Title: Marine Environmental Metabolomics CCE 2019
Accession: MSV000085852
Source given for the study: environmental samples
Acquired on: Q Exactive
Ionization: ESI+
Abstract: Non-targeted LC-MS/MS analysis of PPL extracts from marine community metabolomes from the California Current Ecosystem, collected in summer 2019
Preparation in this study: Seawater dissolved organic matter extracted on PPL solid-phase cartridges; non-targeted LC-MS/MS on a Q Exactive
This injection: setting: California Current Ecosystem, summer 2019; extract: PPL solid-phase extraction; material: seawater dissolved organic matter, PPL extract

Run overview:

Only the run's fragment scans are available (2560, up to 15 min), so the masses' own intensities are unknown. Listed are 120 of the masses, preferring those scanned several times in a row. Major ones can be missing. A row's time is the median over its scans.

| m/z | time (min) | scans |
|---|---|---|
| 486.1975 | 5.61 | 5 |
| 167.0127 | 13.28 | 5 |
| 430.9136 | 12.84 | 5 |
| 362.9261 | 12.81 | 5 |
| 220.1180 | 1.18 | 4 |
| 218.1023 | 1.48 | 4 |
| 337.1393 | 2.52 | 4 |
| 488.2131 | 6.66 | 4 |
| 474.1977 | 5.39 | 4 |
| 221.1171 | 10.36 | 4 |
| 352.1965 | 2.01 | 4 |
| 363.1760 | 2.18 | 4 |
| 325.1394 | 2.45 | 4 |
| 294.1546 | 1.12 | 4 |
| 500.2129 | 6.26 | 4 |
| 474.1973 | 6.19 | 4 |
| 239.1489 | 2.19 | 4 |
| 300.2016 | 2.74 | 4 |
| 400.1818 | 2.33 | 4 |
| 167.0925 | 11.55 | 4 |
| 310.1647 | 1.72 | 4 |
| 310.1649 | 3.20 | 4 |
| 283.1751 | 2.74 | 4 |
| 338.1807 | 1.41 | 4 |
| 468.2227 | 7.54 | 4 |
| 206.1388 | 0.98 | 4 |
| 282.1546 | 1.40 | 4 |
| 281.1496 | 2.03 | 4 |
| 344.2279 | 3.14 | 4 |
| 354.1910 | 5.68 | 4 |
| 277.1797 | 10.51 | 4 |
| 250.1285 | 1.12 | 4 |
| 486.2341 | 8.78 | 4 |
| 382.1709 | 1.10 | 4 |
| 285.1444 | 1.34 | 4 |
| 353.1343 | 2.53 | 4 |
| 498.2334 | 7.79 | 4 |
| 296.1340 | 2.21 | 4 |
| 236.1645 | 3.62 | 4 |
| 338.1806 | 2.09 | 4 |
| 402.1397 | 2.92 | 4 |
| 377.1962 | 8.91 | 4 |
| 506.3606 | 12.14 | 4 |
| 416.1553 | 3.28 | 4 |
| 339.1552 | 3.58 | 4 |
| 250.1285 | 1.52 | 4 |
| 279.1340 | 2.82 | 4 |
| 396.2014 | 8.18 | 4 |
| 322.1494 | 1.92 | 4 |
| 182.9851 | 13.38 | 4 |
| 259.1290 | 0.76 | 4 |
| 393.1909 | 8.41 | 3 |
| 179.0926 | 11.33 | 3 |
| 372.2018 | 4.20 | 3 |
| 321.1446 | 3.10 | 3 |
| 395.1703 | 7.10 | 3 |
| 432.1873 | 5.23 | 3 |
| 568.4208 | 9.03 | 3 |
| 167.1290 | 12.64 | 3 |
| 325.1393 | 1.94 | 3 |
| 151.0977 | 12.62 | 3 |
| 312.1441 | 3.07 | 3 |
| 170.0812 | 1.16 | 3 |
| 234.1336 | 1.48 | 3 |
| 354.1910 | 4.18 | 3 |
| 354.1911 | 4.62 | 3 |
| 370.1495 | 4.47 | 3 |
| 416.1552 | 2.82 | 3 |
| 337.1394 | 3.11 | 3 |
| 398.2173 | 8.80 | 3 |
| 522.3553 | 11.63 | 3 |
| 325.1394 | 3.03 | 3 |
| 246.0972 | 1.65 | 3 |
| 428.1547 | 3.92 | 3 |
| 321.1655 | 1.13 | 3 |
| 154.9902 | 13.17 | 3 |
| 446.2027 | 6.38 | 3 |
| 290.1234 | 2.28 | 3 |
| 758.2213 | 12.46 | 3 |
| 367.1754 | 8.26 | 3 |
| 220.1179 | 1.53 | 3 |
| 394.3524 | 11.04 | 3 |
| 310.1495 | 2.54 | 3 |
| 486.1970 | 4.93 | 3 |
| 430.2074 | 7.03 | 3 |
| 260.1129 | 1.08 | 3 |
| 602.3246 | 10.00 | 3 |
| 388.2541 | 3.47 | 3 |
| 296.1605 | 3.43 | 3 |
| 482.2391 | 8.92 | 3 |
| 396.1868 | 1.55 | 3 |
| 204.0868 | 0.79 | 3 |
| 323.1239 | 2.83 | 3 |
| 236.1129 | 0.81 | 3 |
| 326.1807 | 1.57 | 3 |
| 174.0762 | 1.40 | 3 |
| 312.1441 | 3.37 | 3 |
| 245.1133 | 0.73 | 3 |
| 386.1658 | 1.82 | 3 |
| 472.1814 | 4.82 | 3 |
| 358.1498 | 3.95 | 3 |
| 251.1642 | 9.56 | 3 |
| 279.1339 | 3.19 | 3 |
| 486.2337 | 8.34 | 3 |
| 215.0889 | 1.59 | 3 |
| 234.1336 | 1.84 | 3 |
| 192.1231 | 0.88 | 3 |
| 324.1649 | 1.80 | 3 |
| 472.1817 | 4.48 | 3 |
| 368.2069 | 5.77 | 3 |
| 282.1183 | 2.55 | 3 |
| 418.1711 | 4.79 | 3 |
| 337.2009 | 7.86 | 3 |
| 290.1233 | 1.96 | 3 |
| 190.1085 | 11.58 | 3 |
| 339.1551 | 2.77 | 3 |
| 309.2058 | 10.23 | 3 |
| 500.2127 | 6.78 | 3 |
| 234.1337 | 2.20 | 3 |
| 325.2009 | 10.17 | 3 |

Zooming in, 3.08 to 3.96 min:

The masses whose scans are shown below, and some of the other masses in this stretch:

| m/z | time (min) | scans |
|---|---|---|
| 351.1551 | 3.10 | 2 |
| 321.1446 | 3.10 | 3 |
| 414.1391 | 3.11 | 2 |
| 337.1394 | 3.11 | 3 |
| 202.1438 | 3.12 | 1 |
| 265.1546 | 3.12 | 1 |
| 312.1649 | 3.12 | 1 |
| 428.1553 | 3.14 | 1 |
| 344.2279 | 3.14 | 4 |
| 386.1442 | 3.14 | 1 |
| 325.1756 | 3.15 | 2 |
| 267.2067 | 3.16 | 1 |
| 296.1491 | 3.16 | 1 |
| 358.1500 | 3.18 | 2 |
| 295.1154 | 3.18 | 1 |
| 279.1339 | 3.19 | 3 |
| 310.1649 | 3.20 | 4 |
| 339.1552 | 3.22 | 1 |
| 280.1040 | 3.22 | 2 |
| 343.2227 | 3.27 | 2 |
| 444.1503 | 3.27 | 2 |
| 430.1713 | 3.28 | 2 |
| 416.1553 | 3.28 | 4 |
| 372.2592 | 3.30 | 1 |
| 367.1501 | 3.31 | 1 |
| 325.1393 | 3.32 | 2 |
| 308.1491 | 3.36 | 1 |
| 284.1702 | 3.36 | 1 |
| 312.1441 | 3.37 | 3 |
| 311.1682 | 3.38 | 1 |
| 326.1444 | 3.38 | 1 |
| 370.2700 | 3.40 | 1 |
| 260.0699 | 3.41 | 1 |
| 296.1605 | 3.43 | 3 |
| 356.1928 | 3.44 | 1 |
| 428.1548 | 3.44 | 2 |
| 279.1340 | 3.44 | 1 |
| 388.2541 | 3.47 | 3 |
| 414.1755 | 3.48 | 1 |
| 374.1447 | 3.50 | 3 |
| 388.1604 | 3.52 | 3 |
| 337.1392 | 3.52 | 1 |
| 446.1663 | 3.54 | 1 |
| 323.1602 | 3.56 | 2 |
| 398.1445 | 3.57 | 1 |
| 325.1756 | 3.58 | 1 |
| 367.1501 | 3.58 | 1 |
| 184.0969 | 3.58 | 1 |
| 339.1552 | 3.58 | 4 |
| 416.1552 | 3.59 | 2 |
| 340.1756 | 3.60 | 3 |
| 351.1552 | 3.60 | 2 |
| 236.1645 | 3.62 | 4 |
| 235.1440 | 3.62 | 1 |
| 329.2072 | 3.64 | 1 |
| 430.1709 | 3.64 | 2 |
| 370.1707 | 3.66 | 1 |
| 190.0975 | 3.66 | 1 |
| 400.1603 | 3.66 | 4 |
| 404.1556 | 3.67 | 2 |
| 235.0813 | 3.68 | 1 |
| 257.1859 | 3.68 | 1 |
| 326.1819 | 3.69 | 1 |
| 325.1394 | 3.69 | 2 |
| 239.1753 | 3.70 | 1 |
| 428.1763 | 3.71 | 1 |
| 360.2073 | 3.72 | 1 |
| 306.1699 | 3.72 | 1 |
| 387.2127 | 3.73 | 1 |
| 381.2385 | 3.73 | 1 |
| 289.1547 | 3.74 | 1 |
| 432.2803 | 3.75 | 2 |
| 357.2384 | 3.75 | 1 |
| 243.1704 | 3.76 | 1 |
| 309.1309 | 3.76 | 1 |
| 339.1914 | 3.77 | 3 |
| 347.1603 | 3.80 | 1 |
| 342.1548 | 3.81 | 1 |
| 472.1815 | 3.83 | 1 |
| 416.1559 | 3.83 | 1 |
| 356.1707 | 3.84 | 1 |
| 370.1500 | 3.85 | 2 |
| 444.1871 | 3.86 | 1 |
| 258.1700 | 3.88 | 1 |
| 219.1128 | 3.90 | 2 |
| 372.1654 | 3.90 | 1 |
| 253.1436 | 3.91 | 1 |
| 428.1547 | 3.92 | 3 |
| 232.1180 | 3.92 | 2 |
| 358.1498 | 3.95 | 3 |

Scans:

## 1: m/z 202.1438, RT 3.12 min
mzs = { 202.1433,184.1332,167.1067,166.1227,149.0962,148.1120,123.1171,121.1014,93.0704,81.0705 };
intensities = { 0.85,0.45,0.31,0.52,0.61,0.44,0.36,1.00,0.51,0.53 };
Likely formula C10H19NO3 ([M+H]+, ion C10H20NO3+).
Peak formulas, by exact mass: 81.0705 C6H9+ loss of C4H11NO3 | 93.0704 C7H9+ | 121.1014 C9H13+ | 123.1171 C9H15+ loss of CH5NO3 | 148.1120 C10H14N+ loss of 3 H2O | 149.0962 C10H13O+ loss of 2 H2O + NH3 | 166.1227 C10H16NO+ loss of 2 H2O | 167.1067 C10H15O2+ loss of H2O + NH3 | 184.1332 C10H18NO2+ loss of H2O | 202.1433 precursor

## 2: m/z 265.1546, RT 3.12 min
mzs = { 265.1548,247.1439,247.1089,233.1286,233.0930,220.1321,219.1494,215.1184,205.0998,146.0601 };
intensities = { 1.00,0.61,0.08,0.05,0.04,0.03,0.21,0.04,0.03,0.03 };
The ion is C14H21N2O3+.
Peak formulas, by exact mass: 146.0601 C9H8NO+ loss of C5H13NO2 | 215.1184 C13H15N2O+ | 219.1494 C13H19N2O+ loss of CH2O2 | 233.1286 C13H17N2O2+ loss of CH4O | 247.1439 C14H19N2O2+ loss of H2O | 265.1548 precursor

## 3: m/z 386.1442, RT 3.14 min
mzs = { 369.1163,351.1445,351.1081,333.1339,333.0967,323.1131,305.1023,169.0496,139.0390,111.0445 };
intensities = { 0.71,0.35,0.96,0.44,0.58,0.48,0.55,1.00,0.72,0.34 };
Likely formula C17H20O9 ([M+NH4]+, ion C17H24NO9+).
Peak formulas, by exact mass: 111.0445 C6H7O2+ | 139.0390 C7H7O3+ | 169.0496 C8H9O4+ | 305.1023 C16H17O6+ | 323.1131 C16H19O7+ loss of CH5NO2 | 333.0967 C17H17O7+ loss of 2 H2O + NH3 | 351.1081 C17H19O8+ loss of H2O + NH3

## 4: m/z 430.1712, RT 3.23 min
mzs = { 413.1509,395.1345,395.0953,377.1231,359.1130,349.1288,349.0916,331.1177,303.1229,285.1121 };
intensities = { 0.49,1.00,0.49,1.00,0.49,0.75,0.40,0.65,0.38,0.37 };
Likely formula C19H24O10 ([M+NH4]+, ion C19H28NO10+).
Peak formulas, by exact mass: 285.1121 C17H17O4+ | 303.1229 C17H19O5+ | 331.1177 C18H19O6+ | 349.0916 C17H17O8+ | 349.1288 C18H21O7+ | 359.1130 C19H19O7+ | 377.1231 C19H21O8+ loss of 2 H2O + NH3 | 395.1345 C19H23O9+ loss of H2O + NH3

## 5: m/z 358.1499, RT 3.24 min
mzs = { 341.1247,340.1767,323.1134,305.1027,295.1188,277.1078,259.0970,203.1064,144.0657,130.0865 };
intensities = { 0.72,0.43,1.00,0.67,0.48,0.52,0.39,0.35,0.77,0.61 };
The ion is C16H24NO8+.
Peak formulas, by exact mass: 203.1064 C13H15O2+ loss of C3H9NO6 | 259.0970 C15H15O4+ | 277.1078 C15H17O5+ | 295.1188 C15H19O6+ loss of CH5NO2 | 305.1027 C16H17O6+ loss of 2 H2O + NH3 | 323.1134 C16H19O7+ loss of H2O + NH3 | 341.1247 C16H21O8+ loss of NH3

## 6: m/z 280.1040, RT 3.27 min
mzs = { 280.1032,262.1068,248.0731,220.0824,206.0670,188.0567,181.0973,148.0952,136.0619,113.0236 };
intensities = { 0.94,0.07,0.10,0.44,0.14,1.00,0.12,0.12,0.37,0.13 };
Likely formula C11H13N5O4 ([M+H]+, ion C11H14N5O4+).
Peak formulas, by exact mass: 113.0236 C5H5O3+ loss of C6H9N5O | 136.0619 C5H6N5+ loss of C6H8O4 | 181.0973 C9H13N2O2+ loss of C2HN3O2 | 188.0567 C8H6N5O+ loss of C3H8O3 | 206.0670 C8H8N5O2+ loss of C3H6O2 | 280.1032 precursor
Possible structures for C11H13N5O4 [M+H]+ (probability): COC(=O)CC(Nc1ncnc2nc[nH]c12)C(=O)OC (in silico): 0.17 | none of these: 0.83

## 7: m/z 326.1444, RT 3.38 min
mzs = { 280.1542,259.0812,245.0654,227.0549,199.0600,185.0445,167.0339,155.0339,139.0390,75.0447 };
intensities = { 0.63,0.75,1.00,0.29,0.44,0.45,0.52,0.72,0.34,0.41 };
Likely formula C12H20O9 ([M+NH4]+, ion C12H24NO9+).
Peak formulas, by exact mass: 75.0447 C3H7O2+ | 139.0390 C7H7O3+ | 155.0339 C7H7O4+ | 167.0339 C8H7O4+ | 199.0600 C9H11O5+ | 227.0549 C10H11O6+ | 245.0654 C10H13O7+ | 259.0812 C11H15O7+

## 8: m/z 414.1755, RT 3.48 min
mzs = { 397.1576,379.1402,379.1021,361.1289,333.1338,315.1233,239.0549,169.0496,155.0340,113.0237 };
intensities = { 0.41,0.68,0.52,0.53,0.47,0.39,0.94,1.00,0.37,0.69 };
Likely formula C19H24O9 ([M+NH4]+, ion C19H28NO9+).
Peak formulas, by exact mass: 113.0237 C5H5O3+ | 155.0340 C7H7O4+ | 169.0496 C8H9O4+ | 239.0549 C11H11O6+ loss of C8H17NO3 | 315.1233 C18H19O5+ | 333.1338 C18H21O6+ | 361.1289 C19H21O7+ loss of 2 H2O + NH3 | 379.1402 C19H23O8+ loss of H2O + NH3

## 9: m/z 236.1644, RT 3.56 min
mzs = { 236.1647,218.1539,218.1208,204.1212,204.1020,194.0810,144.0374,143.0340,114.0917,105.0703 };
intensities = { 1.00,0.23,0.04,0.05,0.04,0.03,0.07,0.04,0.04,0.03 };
The ion is C14H22NO2+.
Peak formulas, by exact mass: 105.0703 C8H9+ loss of C6H13NO2 | 114.0917 C6H12NO+ loss of C8H10O | 218.1539 C14H20NO+ loss of H2O | 236.1647 precursor

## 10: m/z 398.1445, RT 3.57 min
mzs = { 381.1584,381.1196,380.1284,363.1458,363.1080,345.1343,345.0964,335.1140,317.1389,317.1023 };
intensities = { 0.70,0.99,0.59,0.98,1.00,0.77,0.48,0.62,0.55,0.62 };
The ion is C18H24NO9+.
Peak formulas, by exact mass: 317.1023 C17H17O6+ | 335.1140 C17H19O7+ loss of CH5NO2 | 363.1080 C18H19O8+ loss of H2O + NH3 | 381.1196 C18H21O9+ loss of NH3

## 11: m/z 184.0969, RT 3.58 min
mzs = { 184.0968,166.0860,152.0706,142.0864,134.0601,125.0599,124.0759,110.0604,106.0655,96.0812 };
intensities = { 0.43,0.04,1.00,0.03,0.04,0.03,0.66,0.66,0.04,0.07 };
Likely formula C9H13NO3 ([M+H]+, ion C9H14NO3+).
Peak formulas, by exact mass: 96.0812 C6H10N+ loss of C3H4O3 | 110.0604 C6H8NO+ loss of C3H6O2 | 124.0759 C7H10NO+ loss of C2H4O2 | 134.0601 C8H8NO+ | 152.0706 C8H10NO2+ loss of CH4O | 184.0968 precursor

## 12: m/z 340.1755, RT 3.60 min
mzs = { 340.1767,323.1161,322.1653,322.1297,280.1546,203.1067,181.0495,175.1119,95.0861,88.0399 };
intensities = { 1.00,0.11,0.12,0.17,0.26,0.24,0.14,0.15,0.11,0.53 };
Best ion formula, uncertain: C17H26NO6+.
Peak formulas, by exact mass: 88.0399 C3H6NO2+ | 95.0861 C7H11+ | 175.1119 C12H15O+ loss of C5H11NO5 | 181.0495 C9H9O4+ loss of C8H17NO2 | 203.1067 C13H15O2+ loss of C4H11NO4 | 280.1546 C15H22NO4+ loss of C2H4O2 | 322.1653 C17H24NO5+ loss of H2O | 340.1767 precursor

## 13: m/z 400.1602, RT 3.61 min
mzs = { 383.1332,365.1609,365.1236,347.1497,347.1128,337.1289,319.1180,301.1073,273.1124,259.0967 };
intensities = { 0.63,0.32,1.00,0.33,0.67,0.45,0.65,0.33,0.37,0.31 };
Likely formula C18H22O9 ([M+NH4]+, ion C18H26NO9+).
Peak formulas, by exact mass: 259.0967 C15H15O4+ | 273.1124 C16H17O4+ | 301.1073 C17H17O5+ | 319.1180 C17H19O6+ | 337.1289 C17H21O7+ loss of CH5NO2 | 347.1128 C18H19O7+ loss of 2 H2O + NH3 | 365.1236 C18H21O8+ loss of H2O + NH3 | 383.1332 C18H23O9+ loss of NH3

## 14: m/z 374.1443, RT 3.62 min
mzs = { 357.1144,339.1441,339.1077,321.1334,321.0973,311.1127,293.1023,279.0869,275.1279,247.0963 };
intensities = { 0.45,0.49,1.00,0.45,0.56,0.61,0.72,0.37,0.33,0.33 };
The ion is C16H24NO9+.
Peak formulas, by exact mass: 247.0963 C14H15O4+ | 279.0869 C14H15O6+ | 293.1023 C15H17O6+ | 311.1127 C15H19O7+ loss of CH5NO2 | 321.0973 C16H17O7+ loss of 2 H2O + NH3 | 339.1077 C16H19O8+ loss of H2O + NH3

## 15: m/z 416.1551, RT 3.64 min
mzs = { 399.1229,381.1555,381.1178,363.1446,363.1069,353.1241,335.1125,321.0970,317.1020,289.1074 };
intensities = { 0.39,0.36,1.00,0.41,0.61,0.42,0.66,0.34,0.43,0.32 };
Likely formula C18H22O10 ([M+NH4]+, ion C18H26NO10+).
Peak formulas, by exact mass: 289.1074 C16H17O5+ | 317.1020 C17H17O6+ | 321.0970 C16H17O7+ | 335.1125 C17H19O7+ | 353.1241 C17H21O8+ loss of CH5NO2 | 381.1178 C18H21O9+ loss of H2O + NH3

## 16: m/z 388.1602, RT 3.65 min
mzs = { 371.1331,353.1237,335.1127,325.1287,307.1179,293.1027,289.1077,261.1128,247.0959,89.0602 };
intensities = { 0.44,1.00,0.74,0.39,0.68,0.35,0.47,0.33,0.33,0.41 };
The ion is C17H26NO9+.
Peak formulas, by exact mass: 89.0602 C4H9O2+ | 261.1128 C15H17O4+ | 289.1077 C16H17O5+ | 293.1027 C15H17O6+ | 307.1179 C16H19O6+ | 325.1287 C16H21O7+ loss of CH5NO2 | 335.1127 C17H19O7+ loss of 2 H2O + NH3 | 353.1237 C17H21O8+ loss of H2O + NH3

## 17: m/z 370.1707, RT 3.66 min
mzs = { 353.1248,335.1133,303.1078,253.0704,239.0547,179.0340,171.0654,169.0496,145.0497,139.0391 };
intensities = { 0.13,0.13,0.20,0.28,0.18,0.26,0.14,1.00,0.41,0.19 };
Likely formula C14H24O10 ([M+NH4]+, ion C14H28NO10+).
Peak formulas, by exact mass: 139.0391 C7H7O3+ | 145.0497 C6H9O4+ | 169.0496 C8H9O4+ | 171.0654 C8H11O4+ | 179.0340 C9H7O4+ | 253.0704 C12H13O6+ | 303.1078 C13H19O8+

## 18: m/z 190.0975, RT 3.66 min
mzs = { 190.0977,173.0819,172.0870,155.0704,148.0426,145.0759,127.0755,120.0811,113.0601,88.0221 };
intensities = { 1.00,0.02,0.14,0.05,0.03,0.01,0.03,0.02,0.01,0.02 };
The ion is C10H12N3O+.
Peak formulas, by exact mass: 120.0811 C8H10N+ loss of C2H2N2O | 145.0759 C9H9N2+ loss of CH3NO | 172.0870 C10H10N3+ loss of H2O | 190.0977 precursor

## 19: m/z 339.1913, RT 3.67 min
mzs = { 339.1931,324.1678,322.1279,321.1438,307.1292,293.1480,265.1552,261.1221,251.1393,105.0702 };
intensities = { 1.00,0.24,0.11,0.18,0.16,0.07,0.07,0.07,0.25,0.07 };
Small ions: 105.0702 C8H9+. No confident formula. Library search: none.

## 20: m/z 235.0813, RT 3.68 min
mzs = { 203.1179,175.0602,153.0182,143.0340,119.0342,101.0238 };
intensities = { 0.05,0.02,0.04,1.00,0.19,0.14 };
Likely formula C9H14O7 ([M+H]+, ion C9H15O7+). Likely class: Carboxylic acids and derivatives.
Peak formulas, by exact mass: 101.0238 C4H5O3+ loss of C5H10O4 | 119.0342 C4H7O4+ loss of C5H8O3 | 143.0340 C6H7O4+ loss of C3H8O3

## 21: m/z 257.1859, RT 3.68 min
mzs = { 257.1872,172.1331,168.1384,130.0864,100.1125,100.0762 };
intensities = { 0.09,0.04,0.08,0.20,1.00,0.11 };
Likely formula C13H24N2O3 ([M+H]+, ion C13H25N2O3+). Likely class: Carboxylic acids and derivatives.
Peak formulas, by exact mass: 100.0762 C5H10NO+ loss of C8H15NO2 | 100.1125 C6H14N+ loss of C7H11NO3 | 130.0864 C6H12NO2+ loss of C7H13NO | 168.1384 C10H18NO+ loss of C3H7NO2 | 172.1331 C9H18NO2+ loss of C4H7NO | 257.1872 precursor
Possible structures for C13H24N2O3 [M+H]+ (probability): CCC(C)C(NC)C(=O)N1CCCC1C(=O)OC (in silico): 0.12 | none of these: 0.88

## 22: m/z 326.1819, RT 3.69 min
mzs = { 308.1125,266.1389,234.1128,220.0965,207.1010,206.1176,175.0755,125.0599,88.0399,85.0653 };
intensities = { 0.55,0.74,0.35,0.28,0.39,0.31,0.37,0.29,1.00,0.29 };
Probably not a sample metabolite as such: calcium adduct ion, CaC16H32NOS+.

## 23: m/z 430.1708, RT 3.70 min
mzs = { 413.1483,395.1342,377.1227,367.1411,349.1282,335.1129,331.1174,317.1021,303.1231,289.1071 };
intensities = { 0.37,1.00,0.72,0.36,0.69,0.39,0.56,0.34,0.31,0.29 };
The ion is C19H28NO10+.
Peak formulas, by exact mass: 289.1071 C16H17O5+ | 303.1231 C17H19O5+ | 317.1021 C17H17O6+ | 331.1174 C18H19O6+ | 335.1129 C17H19O7+ | 349.1282 C18H21O7+ | 367.1411 C18H23O8+ loss of CH5NO2 | 377.1227 C19H21O8+ loss of 2 H2O + NH3 | 395.1342 C19H23O9+ loss of H2O + NH3

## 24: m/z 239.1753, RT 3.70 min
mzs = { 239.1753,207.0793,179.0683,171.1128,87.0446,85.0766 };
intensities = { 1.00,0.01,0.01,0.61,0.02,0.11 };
The ion is C13H23N2O2+. This ion alone may not settle the call.
Peak formulas, by exact mass: 85.0766 C4H9N2+ loss of C9H14O2 | 171.1128 C8H15N2O2+ loss of C5H8 | 239.1753 precursor

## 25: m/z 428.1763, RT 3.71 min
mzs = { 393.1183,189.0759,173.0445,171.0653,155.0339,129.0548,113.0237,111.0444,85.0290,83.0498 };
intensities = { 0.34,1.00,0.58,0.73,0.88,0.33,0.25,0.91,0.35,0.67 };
Likely formula C16H26O12 ([M+NH4]+, ion C16H30NO12+). Likely class: Organooxygen compounds.
Peak formulas, by exact mass: 83.0498 C5H7O+ | 85.0290 C4H5O2+ | 111.0444 C6H7O2+ | 113.0237 C5H5O3+ | 129.0548 C6H9O3+ | 155.0339 C7H7O4+ | 171.0653 C8H11O4+ | 173.0445 C7H9O5+ | 189.0759 C8H13O5+

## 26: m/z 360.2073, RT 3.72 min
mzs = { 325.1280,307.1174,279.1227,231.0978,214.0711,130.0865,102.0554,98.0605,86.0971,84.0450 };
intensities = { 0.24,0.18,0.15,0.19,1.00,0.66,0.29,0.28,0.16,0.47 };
Small ions: 130.0865 C6H12NO2+, 102.0554 C4H8NO2+, 98.0605 C5H8NO+, 86.0971 C5H12N+, 84.0450 C4H6NO+. Often a marker: 86.0971 (leucine or isoleucine immonium), 84.0450 (glutamate or glutamine fragment); isomers are possible. No confident formula. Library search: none.

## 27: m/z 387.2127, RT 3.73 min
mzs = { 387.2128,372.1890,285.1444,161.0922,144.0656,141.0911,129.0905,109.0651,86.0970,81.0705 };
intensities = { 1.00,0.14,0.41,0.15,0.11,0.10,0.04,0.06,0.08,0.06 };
Small ions: 161.0922 C6H13N2O3+, 144.0656 C6H10NO3+, 109.0651 C7H9O+, 86.0970 C5H12N+, 81.0705 C6H9+. Often a marker: 86.0970 (leucine or isoleucine immonium); isomers are possible. Tentative formulas, best first: C18H31N2O7+ 0.47. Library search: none.

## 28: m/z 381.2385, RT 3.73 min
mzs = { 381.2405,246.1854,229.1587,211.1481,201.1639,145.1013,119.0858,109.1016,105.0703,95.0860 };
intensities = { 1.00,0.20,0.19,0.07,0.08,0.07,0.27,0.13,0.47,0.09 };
Best ion formula, uncertain: C20H33N2O5+. This ion alone may not settle the call.
Peak formulas, by exact mass: 95.0860 C7H11+ | 105.0703 C8H9+ | 109.1016 C8H13+ | 119.0858 C9H11+ | 145.1013 C11H13+ | 201.1639 C15H21+ loss of C5H12N2O5 | 229.1587 C16H21O+ loss of C4H12N2O4 | 246.1854 C16H24NO+ loss of C4H9NO4 | 381.2405 precursor

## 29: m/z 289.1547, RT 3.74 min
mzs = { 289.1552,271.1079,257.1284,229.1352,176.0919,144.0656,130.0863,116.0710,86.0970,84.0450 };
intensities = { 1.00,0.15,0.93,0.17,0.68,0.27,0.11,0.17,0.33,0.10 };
The ion is C16H21N2O3+. This scan alone may not settle the call.
Peak formulas, by exact mass: 84.0450 C4H6NO+ | 86.0970 C5H12N+ | 116.0710 C5H10NO2+ loss of C11H11NO | 130.0863 C6H12NO2+ loss of C10H9NO | 144.0656 C6H10NO3+ loss of C10H11N | 229.1352 C14H17N2O+ loss of C2H4O2 | 257.1284 C15H17N2O2+ loss of CH4O | 289.1552 precursor
Possible structures for C16H20N2O3 [M+H]+ (probability): COC(=O)c1ccc(C)cc1C1=NC(C)(C(C)C)C(=O)N1: 0.19 | Imazamethabenz methyl (meta), COC(=O)c1cc(C)ccc1C1=NC(C)(C(C)C)C(=O)N1: 0.14 | none of these: 0.67

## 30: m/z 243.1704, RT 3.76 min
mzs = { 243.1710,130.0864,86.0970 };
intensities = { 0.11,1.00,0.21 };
Likely formula C12H22N2O3 ([M+H]+, ion C12H23N2O3+). Likely class: Carboxylic acids and derivatives.
Peak formulas, by exact mass: 86.0970 C5H12N+ loss of C7H11NO3 | 130.0864 C6H12NO2+ loss of C6H11NO | 243.1710 precursor

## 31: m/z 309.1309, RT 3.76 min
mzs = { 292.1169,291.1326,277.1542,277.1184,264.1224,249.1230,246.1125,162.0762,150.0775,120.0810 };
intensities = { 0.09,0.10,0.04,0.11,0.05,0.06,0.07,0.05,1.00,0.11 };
Likely formula C12H16N6O4 ([M+H]+, ion C12H17N6O4+).
Peak formulas, by exact mass: 120.0810 C8H10N+ loss of C4H7N5O4 | 162.0762 C6H12NO4+ loss of C6H5N5

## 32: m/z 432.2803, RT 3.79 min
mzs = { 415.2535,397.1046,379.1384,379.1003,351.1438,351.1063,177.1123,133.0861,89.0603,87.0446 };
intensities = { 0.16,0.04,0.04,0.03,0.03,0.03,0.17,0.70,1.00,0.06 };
[M+NH4]+ of C18H38O10, probably Nonaethylene glycol, OCCOCCOCCOCCOCCOCCOCCOCCOCCO.
Peak formulas, by exact mass: 87.0446 C4H7O2+ | 89.0603 C4H9O2+ | 133.0861 C6H13O3+ | 177.1123 C8H17O4+ | 415.2535 C18H39O10+ loss of NH3
Possible structures for C18H38O10 [M+NH4]+ (probability): Nonaethylene glycol, OCCOCCOCCOCCOCCOCCOCCOCCOCCO: 0.86 | none of these: 0.14

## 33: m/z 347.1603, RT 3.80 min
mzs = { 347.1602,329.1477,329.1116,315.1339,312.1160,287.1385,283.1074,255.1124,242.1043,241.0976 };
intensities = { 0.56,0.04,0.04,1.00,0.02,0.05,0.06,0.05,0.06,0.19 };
Tentatively COc1cc(-c2nc3c(n2O)C(=O)CC(C)(C)C3)cc(OC)c1OC or a related isomer (C18H22N2O5, [M+H]+).
Peak formulas, by exact mass: 241.0976 C14H13N2O2+ loss of C4H10O3 | 283.1074 C16H15N2O3+ | 315.1339 C17H19N2O4+ loss of CH4O | 347.1602 precursor

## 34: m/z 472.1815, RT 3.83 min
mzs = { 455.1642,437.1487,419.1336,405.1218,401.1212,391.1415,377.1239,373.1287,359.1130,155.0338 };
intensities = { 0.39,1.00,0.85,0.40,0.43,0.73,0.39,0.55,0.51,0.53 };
The ion is C21H30NO11+.
Peak formulas, by exact mass: 155.0338 C7H7O4+ | 359.1130 C19H19O7+ | 373.1287 C20H21O7+ | 377.1239 C19H21O8+ | 391.1415 C20H23O8+ | 419.1336 C21H23O9+ loss of 2 H2O + NH3

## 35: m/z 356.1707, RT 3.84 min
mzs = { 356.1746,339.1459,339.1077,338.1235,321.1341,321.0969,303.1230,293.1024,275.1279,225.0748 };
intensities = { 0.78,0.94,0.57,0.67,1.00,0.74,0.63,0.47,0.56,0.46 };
Precursor loses NH3 to 339.1459, H2O + NH3 to 321.1341. No confident formula. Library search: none.

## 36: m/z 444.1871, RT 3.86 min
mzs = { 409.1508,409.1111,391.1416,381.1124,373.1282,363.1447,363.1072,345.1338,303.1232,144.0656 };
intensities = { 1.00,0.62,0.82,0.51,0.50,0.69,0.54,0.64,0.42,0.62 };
The ion is C20H30NO10+. This scan alone may not settle the call.
Peak formulas, by exact mass: 303.1232 C17H19O5+ | 345.1338 C19H21O6+ | 363.1072 C18H19O8+ | 363.1447 C19H23O7+ | 373.1282 C20H21O7+ | 391.1416 C20H23O8+ loss of 2 H2O + NH3 | 409.1508 C20H25O9+ loss of H2O + NH3

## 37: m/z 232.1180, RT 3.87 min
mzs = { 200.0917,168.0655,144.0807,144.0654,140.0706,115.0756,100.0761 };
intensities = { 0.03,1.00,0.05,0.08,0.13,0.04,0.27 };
Likely formula C10H17NO5 ([M+H]+, ion C10H18NO5+).
Peak formulas, by exact mass: 100.0761 C5H10NO+ loss of C5H8O4 | 115.0756 C6H11O2+ loss of C4H7NO3 | 140.0706 C7H10NO2+ loss of C3H8O3 | 144.0654 C6H10NO3+ loss of C4H8O2 | 168.0655 C8H10NO3+

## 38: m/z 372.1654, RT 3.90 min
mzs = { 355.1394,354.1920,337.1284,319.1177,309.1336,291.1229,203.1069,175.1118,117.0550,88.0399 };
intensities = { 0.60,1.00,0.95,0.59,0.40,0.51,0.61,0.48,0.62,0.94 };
The ion is C17H26NO8+.
Peak formulas, by exact mass: 117.0550 C5H9O3+ | 175.1118 C12H15O+ loss of C5H11NO7 | 203.1069 C13H15O2+ loss of C4H11NO6 | 291.1229 C16H19O5+ | 309.1336 C16H21O6+ loss of CH5NO2 | 319.1177 C17H19O6+ loss of 2 H2O + NH3 | 337.1284 C17H21O7+ loss of H2O + NH3 | 355.1394 C17H23O8+ loss of NH3

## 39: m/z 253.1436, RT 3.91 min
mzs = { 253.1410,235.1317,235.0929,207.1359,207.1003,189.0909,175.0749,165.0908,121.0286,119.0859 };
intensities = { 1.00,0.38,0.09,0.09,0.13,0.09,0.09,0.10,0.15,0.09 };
Small ions: 119.0859 C9H11+. No confident formula. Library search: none.

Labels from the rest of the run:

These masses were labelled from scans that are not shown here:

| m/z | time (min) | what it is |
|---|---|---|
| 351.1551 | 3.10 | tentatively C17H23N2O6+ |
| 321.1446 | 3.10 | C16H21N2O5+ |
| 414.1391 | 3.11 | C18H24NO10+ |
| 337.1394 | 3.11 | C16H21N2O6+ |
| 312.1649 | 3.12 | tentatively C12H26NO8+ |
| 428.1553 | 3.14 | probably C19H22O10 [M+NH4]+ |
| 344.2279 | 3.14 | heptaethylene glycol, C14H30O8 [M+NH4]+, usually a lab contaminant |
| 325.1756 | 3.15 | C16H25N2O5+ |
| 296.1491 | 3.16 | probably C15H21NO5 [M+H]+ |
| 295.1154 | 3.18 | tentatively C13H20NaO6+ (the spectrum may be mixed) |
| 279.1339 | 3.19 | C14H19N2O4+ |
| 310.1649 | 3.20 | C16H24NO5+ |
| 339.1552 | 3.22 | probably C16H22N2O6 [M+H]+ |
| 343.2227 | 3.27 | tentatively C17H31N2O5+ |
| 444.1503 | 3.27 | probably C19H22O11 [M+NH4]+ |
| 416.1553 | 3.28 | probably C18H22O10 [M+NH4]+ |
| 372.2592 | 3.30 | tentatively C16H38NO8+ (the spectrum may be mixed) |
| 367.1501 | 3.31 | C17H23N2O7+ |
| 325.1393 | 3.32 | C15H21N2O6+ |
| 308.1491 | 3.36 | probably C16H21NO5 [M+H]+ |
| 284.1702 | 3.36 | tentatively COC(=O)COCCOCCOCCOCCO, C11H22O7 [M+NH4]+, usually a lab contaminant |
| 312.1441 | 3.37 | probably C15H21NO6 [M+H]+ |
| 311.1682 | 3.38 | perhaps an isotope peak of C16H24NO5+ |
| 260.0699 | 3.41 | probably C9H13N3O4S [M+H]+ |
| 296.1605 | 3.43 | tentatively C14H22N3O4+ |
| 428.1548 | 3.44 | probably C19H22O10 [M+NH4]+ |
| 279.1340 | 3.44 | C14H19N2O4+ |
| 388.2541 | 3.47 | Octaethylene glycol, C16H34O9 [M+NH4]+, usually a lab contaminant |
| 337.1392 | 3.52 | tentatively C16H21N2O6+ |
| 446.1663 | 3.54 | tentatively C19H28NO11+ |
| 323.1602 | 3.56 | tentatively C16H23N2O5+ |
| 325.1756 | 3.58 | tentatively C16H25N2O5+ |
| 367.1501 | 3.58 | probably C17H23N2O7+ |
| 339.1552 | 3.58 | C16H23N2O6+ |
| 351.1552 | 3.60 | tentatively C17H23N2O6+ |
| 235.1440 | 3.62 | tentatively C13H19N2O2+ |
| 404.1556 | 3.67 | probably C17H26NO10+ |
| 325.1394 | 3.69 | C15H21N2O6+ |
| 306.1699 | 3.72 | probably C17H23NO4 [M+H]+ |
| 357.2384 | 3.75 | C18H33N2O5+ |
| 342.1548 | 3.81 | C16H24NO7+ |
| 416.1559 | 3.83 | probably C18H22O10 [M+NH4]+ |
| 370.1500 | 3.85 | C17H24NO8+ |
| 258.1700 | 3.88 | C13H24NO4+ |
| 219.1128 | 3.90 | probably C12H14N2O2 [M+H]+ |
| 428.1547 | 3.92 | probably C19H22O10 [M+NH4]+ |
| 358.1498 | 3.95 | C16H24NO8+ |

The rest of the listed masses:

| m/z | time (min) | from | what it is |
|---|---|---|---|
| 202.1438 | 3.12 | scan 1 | probably C10H19NO3 [M+H]+ |
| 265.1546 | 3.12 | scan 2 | C14H21N2O3+ |
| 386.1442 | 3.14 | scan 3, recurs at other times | probably C17H20O9 [M+NH4]+ (perhaps background, or a peak's tail) |
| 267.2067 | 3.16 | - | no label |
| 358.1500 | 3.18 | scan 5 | C16H24NO8+ |
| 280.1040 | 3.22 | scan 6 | probably C11H13N5O4 [M+H]+ |
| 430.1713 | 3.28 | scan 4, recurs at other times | probably C19H24O10 [M+NH4]+ (perhaps background, or a peak's tail) |
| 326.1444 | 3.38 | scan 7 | probably C12H20O9 [M+NH4]+ |
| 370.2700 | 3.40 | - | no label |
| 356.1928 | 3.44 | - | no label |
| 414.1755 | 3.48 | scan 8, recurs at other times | probably C19H24O9 [M+NH4]+ (perhaps background, or a peak's tail) |
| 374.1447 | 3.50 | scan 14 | C16H24NO9+ |
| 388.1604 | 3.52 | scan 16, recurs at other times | C17H26NO9+ (perhaps background, or a peak's tail) |
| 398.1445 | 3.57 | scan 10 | C18H24NO9+ |
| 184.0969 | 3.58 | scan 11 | probably C9H13NO3 [M+H]+ |
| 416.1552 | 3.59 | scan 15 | probably C18H22O10 [M+NH4]+ |
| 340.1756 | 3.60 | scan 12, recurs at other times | tentatively C17H26NO6+ (perhaps background, or a peak's tail) |
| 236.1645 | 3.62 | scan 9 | C14H22NO2+ |
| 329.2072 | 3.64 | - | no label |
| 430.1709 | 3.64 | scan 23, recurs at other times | C19H28NO10+ (perhaps background, or a peak's tail) |
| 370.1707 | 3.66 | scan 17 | probably C14H24O10 [M+NH4]+ |
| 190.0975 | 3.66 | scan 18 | C10H12N3O+ |
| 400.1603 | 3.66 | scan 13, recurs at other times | probably C18H22O9 [M+NH4]+ (perhaps background, or a peak's tail) |
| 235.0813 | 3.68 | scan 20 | probably C9H14O7 [M+H]+ |
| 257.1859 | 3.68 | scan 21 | probably C13H24N2O3 [M+H]+ |
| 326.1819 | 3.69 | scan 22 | probably a calcium adduct ion |
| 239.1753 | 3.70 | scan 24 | probably C13H23N2O2+ |
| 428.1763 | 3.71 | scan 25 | probably C16H26O12 [M+NH4]+ |
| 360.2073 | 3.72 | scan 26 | no label |
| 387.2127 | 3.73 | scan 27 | no label |
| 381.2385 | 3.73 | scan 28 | tentatively C20H33N2O5+ |
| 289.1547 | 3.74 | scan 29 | probably C16H21N2O3+ |
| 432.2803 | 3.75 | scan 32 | likely Nonaethylene glycol, C18H38O10 [M+NH4]+, usually a lab contaminant |
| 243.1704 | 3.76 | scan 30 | probably C12H22N2O3 [M+H]+ |
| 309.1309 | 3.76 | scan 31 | probably C12H16N6O4 [M+H]+ |
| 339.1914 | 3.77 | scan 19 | no label |
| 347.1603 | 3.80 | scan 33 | tentatively COc1cc(-c2nc3c(n2O)C(=O)CC(C)(C)C3)cc(OC)c1OC or an isomer, C18H22N2O5 [M+H]+ |
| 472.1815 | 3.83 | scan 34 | C21H30NO11+ |
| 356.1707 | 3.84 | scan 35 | no label |
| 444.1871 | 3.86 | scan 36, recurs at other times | probably C20H30NO10+ (perhaps background, or a peak's tail) |
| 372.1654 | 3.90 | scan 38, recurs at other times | C17H26NO8+ (perhaps background, or a peak's tail) |
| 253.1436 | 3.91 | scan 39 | no label |
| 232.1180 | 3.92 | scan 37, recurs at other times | probably C10H17NO5 [M+H]+ (perhaps background, or a peak's tail) |